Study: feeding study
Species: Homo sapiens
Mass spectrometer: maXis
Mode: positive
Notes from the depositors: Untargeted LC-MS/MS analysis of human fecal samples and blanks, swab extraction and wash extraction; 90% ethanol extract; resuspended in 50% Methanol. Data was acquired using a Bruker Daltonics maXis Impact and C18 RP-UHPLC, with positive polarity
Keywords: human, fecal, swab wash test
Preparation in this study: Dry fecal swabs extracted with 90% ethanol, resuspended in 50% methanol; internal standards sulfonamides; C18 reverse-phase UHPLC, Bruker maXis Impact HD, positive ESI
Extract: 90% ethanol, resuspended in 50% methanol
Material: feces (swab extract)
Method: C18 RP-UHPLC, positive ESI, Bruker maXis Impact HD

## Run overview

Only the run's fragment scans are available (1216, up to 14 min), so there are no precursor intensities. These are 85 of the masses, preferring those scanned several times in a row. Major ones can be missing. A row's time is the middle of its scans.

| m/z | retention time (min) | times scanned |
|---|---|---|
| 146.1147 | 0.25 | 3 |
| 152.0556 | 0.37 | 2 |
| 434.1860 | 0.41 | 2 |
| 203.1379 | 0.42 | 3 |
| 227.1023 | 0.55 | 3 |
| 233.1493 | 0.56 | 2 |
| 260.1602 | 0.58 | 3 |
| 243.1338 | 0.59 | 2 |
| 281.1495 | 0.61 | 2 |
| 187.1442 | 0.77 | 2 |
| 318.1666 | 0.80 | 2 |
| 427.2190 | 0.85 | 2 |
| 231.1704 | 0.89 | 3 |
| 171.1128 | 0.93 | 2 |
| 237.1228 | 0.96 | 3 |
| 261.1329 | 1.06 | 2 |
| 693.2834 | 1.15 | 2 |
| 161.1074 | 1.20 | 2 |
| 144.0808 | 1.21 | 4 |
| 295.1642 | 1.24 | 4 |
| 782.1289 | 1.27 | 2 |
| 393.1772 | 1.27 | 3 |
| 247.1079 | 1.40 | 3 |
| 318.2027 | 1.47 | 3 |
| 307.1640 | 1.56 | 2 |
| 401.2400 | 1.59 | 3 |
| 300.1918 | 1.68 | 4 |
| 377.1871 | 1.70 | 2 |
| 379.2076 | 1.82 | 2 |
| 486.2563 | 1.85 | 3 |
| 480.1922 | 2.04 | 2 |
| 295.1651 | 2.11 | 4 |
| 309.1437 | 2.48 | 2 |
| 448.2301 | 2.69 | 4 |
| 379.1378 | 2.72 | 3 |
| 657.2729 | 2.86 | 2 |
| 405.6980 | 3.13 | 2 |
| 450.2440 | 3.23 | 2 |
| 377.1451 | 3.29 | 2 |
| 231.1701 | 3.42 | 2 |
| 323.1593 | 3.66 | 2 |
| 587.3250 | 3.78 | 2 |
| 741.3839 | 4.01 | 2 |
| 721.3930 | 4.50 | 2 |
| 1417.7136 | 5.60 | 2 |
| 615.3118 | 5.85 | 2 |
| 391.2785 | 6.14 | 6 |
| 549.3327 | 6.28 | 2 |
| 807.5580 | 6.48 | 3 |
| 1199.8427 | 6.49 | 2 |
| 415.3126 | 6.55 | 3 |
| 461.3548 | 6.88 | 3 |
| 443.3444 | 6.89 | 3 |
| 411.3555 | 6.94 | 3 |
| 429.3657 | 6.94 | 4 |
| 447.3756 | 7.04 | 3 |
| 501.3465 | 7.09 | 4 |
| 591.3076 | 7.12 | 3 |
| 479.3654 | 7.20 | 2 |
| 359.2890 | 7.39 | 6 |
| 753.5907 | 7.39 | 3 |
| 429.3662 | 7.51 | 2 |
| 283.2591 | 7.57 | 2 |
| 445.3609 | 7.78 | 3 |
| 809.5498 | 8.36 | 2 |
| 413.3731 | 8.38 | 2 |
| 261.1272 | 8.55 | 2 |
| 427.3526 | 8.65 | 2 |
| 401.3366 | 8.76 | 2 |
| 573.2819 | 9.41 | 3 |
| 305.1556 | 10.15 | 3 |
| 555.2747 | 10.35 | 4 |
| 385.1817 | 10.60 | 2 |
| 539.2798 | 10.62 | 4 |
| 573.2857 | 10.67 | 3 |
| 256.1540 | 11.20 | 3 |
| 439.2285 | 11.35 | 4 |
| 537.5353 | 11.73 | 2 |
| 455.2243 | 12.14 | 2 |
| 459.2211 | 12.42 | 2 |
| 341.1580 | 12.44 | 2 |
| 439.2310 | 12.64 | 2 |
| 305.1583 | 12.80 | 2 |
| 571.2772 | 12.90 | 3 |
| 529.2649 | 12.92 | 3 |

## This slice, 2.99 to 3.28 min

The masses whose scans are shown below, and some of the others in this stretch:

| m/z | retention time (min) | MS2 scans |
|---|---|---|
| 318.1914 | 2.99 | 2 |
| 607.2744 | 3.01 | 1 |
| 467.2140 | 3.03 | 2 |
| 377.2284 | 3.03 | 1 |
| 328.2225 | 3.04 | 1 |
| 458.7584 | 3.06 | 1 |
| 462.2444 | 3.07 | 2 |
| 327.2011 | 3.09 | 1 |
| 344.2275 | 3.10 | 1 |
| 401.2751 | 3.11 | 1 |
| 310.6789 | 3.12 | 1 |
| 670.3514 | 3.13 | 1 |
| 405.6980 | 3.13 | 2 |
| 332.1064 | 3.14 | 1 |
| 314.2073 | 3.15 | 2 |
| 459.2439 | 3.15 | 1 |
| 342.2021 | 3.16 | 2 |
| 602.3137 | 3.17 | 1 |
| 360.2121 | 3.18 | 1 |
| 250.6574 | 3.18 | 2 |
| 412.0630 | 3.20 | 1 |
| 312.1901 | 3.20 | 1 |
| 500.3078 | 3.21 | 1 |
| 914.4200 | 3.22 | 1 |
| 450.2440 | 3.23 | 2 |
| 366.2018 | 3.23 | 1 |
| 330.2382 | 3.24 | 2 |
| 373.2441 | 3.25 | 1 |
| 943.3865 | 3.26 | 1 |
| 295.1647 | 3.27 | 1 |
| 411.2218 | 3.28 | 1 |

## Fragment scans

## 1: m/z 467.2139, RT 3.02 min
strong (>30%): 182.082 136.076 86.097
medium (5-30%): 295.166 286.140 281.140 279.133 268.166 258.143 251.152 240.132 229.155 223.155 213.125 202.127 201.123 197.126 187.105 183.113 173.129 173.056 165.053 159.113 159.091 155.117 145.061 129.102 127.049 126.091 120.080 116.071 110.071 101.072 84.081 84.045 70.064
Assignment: Small ions: 116.071 C5H10NO2+, 101.072 C4H9N2O+, 86.097 C5H12N+, 84.081 C5H10N+, 84.045 C4H6NO+, 70.064 C4H8N+. Often a marker: 86.097 (leucine or isoleucine immonium); isomers are possible.

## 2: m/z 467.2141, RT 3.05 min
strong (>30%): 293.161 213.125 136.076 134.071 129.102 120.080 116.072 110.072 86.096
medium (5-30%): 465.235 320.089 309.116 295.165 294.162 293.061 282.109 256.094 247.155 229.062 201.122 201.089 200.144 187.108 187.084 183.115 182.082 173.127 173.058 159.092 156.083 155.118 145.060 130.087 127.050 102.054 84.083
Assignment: Small ions: 116.072 C5H10NO2+, 102.054 C4H8NO2+, 86.096 C5H12N+. Often a marker: 86.096 (leucine or isoleucine immonium); isomers are possible.

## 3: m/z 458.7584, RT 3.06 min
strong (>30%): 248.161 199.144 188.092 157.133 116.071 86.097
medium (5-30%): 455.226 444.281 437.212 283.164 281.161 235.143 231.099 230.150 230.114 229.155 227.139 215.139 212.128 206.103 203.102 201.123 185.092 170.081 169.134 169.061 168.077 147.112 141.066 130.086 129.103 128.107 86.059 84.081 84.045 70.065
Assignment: Small ions: 147.112 C6H15N2O2+, 116.071 C5H10NO2+, 86.097 C5H12N+, 86.059 C4H8NO+, 84.081 C5H10N+, 84.045 C4H6NO+, 70.065 C4H8N+. Often a marker: 86.097 (leucine or isoleucine immonium), 70.065 (proline immonium); isomers are possible.

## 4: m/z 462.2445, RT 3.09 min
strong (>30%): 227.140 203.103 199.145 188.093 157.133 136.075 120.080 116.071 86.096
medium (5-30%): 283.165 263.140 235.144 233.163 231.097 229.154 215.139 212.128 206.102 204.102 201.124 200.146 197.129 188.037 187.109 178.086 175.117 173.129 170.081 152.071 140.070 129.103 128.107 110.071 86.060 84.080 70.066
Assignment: Ion C20H36N3O9+, likely [M+H]+ of C20H35N3O9; structure open. (p = 0.90).
Peaks: 283.165 C14H23N2O4+; 235.144 C13H19N2O2+; 233.163 C14H21N2O+; 231.097 C9H15N2O5+; 229.154 C11H21N2O3+; 227.140 C11H19N2O3+; 215.139 C10H19N2O3+; 212.128 C11H18NO3+; 206.102 C8H16NO5+; 204.102 C12H14NO2+; 203.103 C8H15N2O4+; 201.124 C9H17N2O3+; 199.145 C10H19N2O2+; 197.129 C10H17N2O2+; 188.093 C8H14NO4+; 187.109 C8H15N2O3+; 178.086 C10H12NO2+; 173.129 C8H17N2O2+; 170.081 C8H12NO3+; 157.133 C8H17N2O+; 152.071 C8H10NO2+; 140.070 C7H10NO2+; 136.075 C8H10NO+; 129.103 C6H13N2O+; 128.107 C7H14NO+; 120.080 C8H10N+; 116.071 C5H10NO2+; 110.071 C5H8N3+; 86.096 C5H12N+; 86.060 C4H8NO+; 84.080 C5H10N+; 70.066 C4H8N+

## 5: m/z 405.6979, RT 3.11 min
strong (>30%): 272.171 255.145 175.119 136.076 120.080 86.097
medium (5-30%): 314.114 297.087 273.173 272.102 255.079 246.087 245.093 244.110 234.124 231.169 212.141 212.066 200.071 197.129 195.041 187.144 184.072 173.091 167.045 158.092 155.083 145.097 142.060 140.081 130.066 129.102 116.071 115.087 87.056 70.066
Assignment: Small ions: 130.066 C9H8N+, 120.080 C8H10N+, 116.071 C5H10NO2+, 115.087 C5H11N2O+, 87.056 C3H7N2O+, 86.097 C5H12N+, 70.066 C4H8N+. Often a marker: 120.080 (phenylalanine immonium), 70.066 (proline immonium); isomers are possible.

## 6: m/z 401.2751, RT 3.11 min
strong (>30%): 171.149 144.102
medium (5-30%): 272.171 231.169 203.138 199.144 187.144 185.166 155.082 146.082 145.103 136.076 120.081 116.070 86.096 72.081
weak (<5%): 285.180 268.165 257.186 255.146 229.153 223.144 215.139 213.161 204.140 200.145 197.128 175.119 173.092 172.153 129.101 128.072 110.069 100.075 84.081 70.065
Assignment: Best ion formula, uncertain: C19H37N4O5+. (p = 0.56).
Peaks: 257.186 C13H25N2O3+; 231.169 C11H23N2O3+; 213.161 C11H21N2O2+; 203.138 C9H19N2O3+; 199.144 C10H19N2O2+; 187.144 C9H19N2O2+; 185.166 C10H21N2O+; 173.092 C7H13N2O3+; 171.149 C9H19N2O+; 155.082 C7H11N2O2+; 146.082 C6H12NO3+; 144.102 C7H14NO2+; 136.076 C8H10NO+; 120.081 C8H10N+; 116.070 C5H10NO2+; 86.096 C5H12N+; 84.081 C5H10N+; 72.081 C4H10N+
Ranked candidates for C19H36N4O5 [M+H]+: CCC(C)C(NC(=O)C(NC(=O)C(N)C(C)C)C(C)C)C(=O)NC(C)C(=O)O: 0.23; other: 0.77

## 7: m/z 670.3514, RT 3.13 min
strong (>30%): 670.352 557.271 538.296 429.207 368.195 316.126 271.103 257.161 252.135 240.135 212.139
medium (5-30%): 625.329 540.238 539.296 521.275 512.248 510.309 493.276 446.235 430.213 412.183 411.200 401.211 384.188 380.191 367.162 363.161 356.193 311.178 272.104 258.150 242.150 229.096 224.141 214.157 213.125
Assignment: Precursor loses CH3NO to 625.329.

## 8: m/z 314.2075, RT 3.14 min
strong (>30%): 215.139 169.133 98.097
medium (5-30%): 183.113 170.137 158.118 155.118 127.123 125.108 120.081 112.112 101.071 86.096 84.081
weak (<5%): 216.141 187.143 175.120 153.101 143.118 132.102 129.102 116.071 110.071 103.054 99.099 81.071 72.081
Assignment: Small ions: 127.123 C7H15N2+, 125.108 C7H13N2+, 120.081 C8H10N+, 112.112 C7H14N+, 101.071 C4H9N2O+, 98.097 C6H12N+, 86.096 C5H12N+, 84.081 C5H10N+. Often a marker: 120.081 (phenylalanine immonium); isomers are possible. Formula candidates: C15H28N3O4+ 0.20.

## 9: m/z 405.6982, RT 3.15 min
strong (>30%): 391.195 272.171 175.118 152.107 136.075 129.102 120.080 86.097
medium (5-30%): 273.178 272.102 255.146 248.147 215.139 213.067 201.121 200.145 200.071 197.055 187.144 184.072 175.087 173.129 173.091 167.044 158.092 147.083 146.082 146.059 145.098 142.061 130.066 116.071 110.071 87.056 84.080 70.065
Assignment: Small ions: 130.066 C9H8N+, 120.080 C8H10N+, 116.071 C5H10NO2+, 87.056 C3H7N2O+, 86.097 C5H12N+, 84.080 C5H10N+, 70.065 C4H8N+. Often a marker: 120.080 (phenylalanine immonium), 84.080 (lysine or pipecolate immonium), 70.065 (proline immonium); isomers are possible.

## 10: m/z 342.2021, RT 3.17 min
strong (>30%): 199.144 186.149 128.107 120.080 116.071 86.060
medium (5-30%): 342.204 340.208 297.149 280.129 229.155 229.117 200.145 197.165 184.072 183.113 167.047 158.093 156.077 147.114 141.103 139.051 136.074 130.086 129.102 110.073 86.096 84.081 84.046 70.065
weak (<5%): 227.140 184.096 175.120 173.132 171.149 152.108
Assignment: Best ion formula, uncertain: C16H28N3O5+. This ion alone may not settle the call. (p = 0.54).
Peaks: 342.204 C16H28N3O5+ precursor; 280.129 C13H18N3O4+; 229.155 C11H21N2O3+; 229.117 C10H17N2O4+; 227.140 C11H19N2O3+; 199.144 C10H19N2O2+; 197.165 C11H21N2O+; 186.149 C10H20NO2+; 184.096 C9H14NO3+; 184.072 C7H10N3O3+; 183.113 C9H15N2O2+; 173.132 C13H17+; 171.149 C9H19N2O+; 158.093 C6H12N3O2+; 156.077 C6H10N3O2+; 152.108 C9H14NO+; 147.114 C6H15N2O2+; 141.103 C7H13N2O+; 139.051 C6H7N2O2+; 130.086 C6H12NO2+; 129.102 C6H13N2O+; 128.107 C7H14NO+; 120.080 C8H10N+; 116.071 C5H10NO2+; 86.096 C5H12N+; 86.060 C4H8NO+; 84.081 C5H10N+; 84.046 C4H6NO+; 70.065 C4H8N+

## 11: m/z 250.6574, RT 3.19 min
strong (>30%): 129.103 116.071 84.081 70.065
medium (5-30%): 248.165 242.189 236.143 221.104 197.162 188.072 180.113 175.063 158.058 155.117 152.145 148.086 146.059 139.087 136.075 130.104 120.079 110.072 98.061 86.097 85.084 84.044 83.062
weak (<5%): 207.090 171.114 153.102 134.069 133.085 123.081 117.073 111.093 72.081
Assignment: Unassigned.

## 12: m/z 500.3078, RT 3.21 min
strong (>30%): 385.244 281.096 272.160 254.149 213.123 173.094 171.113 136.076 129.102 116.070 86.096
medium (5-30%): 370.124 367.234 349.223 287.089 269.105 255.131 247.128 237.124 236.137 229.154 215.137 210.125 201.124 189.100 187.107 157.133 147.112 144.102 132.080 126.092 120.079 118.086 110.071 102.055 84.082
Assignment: Best ion formula, uncertain: C23H42N5O7+. (p = 0.52).
Peaks: 385.244 C18H33N4O5+; 367.234 C18H31N4O4+; 287.089 C11H15N2O7+; 272.160 C12H22N3O4+; 255.131 C7H19N4O6+; 254.149 C12H20N3O3+; 247.128 C10H19N2O5+; 237.124 C12H17N2O3+; 229.154 C11H21N2O3+; 213.123 C10H17N2O3+; 210.125 C10H16N3O2+; 201.124 C9H17N2O3+; 187.107 C8H15N2O3+; 171.113 C8H15N2O2+; 157.133 C8H17N2O+; 144.102 C7H14NO2+; 136.076 C8H10NO+; 132.080 C9H10N+; 129.102 C6H13N2O+; 126.092 C7H12NO+; 120.079 C8H10N+; 118.086 C5H12NO2+; 116.070 C5H10NO2+; 110.071 C5H8N3+; 102.055 C4H8NO2+; 86.096 C5H12N+; 84.082 C5H10N+

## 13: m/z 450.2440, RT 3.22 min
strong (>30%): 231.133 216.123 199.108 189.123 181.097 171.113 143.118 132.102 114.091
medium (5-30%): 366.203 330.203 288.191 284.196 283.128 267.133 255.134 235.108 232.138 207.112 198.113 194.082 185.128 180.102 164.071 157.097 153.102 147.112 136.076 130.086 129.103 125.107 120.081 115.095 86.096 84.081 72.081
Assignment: Precursor loses C6H10O5 to 288.191. Small ions: 125.107 C7H13N2+, 120.081 C8H10N+, 86.096 C5H12N+, 84.081 C5H10N+, 72.081 C4H10N+. Often a marker: 86.096 (leucine or isoleucine immonium); isomers are possible.

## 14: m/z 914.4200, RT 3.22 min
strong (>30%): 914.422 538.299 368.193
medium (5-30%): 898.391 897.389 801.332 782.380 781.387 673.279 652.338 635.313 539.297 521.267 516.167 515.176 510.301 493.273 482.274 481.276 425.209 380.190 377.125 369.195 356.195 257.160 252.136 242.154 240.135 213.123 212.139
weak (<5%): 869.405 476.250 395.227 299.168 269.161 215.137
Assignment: Precursor loses NH3 to 897.389, C5H8O4 to 782.380.

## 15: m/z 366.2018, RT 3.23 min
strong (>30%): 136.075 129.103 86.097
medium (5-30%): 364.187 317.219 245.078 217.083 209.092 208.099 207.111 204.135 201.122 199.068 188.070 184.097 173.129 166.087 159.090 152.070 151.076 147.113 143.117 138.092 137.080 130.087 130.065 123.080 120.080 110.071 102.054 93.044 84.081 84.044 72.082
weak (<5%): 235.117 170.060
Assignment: Ion C18H28N3O5+, likely [M+H]+ of C18H27N3O5; structure open. (p = 0.72).
Peaks: 217.083 C8H13N2O5+; 209.092 C10H13N2O3+; 204.135 C8H18N3O3+; 188.070 C11H10NO2+; 184.097 C9H14NO3+; 173.129 C8H17N2O2+; 170.060 C11H8NO+; 166.087 C9H12NO2+; 152.070 C8H10NO2+; 151.076 C9H11O2+; 147.113 C6H15N2O2+; 143.117 C7H15N2O+; 138.092 C8H12NO+; 136.075 C8H10NO+; 130.087 C6H12NO2+; 130.065 C9H8N+; 129.103 C6H13N2O+; 123.080 C8H11O+; 120.080 C8H10N+; 110.071 C5H8N3+; 102.054 C4H8NO2+; 93.044 C5H5N2+; 86.097 C5H12N+; 84.081 C5H10N+; 84.044 C4H6NO+; 72.082 C4H10N+

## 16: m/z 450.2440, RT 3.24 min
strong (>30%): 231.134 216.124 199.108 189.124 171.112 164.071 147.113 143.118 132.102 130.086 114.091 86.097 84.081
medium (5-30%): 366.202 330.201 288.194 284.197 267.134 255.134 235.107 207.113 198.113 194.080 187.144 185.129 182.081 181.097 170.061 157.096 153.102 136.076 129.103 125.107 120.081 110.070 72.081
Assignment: Small ions: 129.103 C6H13N2O+, 125.107 C7H13N2+, 120.081 C8H10N+, 86.097 C5H12N+, 84.081 C5H10N+, 72.081 C4H10N+. Often a marker: 120.081 (phenylalanine immonium), 86.097 (leucine or isoleucine immonium), 84.081 (lysine or pipecolate immonium); isomers are possible.

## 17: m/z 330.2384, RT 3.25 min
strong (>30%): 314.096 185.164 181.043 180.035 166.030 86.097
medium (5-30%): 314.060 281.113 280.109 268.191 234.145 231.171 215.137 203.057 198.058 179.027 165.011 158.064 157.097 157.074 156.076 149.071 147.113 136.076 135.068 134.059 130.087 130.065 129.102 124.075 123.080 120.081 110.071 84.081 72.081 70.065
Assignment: Ion C16H32N3O4+, likely [M+H]+ of C16H31N3O4; structure open. A better scan would help confirm this. (p = 0.92).
Peaks: 268.191 C15H26NO3+; 234.145 C9H20N3O4+; 231.171 C11H23N2O3+; 185.164 C10H21N2O+; 157.097 C7H13N2O2+; 156.076 C6H10N3O2+; 149.071 C8H9N2O+; 147.113 C6H15N2O2+; 136.076 C8H10NO+; 134.059 C8H8NO+; 130.087 C6H12NO2+; 130.065 C9H8N+; 129.102 C6H13N2O+; 124.075 C7H10NO+; 123.080 C8H11O+; 120.081 C8H10N+; 110.071 C5H8N3+; 86.097 C5H12N+; 84.081 C5H10N+; 72.081 C4H10N+; 70.065 C4H8N+

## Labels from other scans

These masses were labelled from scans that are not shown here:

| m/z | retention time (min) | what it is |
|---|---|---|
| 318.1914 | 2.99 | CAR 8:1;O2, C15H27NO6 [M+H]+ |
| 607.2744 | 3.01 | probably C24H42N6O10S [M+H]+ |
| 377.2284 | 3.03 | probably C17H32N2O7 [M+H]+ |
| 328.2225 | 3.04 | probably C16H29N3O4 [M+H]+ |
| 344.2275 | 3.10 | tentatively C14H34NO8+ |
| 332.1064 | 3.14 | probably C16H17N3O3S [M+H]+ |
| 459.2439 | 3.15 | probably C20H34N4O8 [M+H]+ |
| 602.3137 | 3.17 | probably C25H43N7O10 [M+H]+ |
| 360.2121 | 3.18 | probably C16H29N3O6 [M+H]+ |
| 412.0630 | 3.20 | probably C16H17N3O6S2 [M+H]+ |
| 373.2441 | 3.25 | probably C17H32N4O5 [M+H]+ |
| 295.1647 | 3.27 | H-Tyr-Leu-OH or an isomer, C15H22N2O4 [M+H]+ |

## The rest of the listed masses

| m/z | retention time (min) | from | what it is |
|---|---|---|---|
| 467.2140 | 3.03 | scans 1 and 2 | no label |
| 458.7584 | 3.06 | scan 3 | no label |
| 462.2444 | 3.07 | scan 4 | probably C20H35N3O9 [M+H]+ |
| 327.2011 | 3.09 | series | probably a PEG-type polymer or detergent, in a series with steps of C2H4O |
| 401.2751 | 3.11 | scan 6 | tentatively C19H37N4O5+ |
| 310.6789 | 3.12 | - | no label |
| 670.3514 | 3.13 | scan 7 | no label |
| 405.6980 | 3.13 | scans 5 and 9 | no label |
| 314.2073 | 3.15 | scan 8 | no label |
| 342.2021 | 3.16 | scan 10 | tentatively C16H28N3O5+ |
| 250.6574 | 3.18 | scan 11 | no label |
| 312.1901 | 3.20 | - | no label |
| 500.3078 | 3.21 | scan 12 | tentatively C23H42N5O7+ |
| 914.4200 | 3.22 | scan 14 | no label |
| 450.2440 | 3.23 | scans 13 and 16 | no label |
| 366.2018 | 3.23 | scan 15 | probably C18H27N3O5 [M+H]+ |
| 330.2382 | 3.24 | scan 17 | probably C16H31N3O4 [M+H]+ |
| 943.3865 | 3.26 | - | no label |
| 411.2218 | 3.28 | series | probably a PEG-type polymer or detergent, in a series with steps of C2H4O |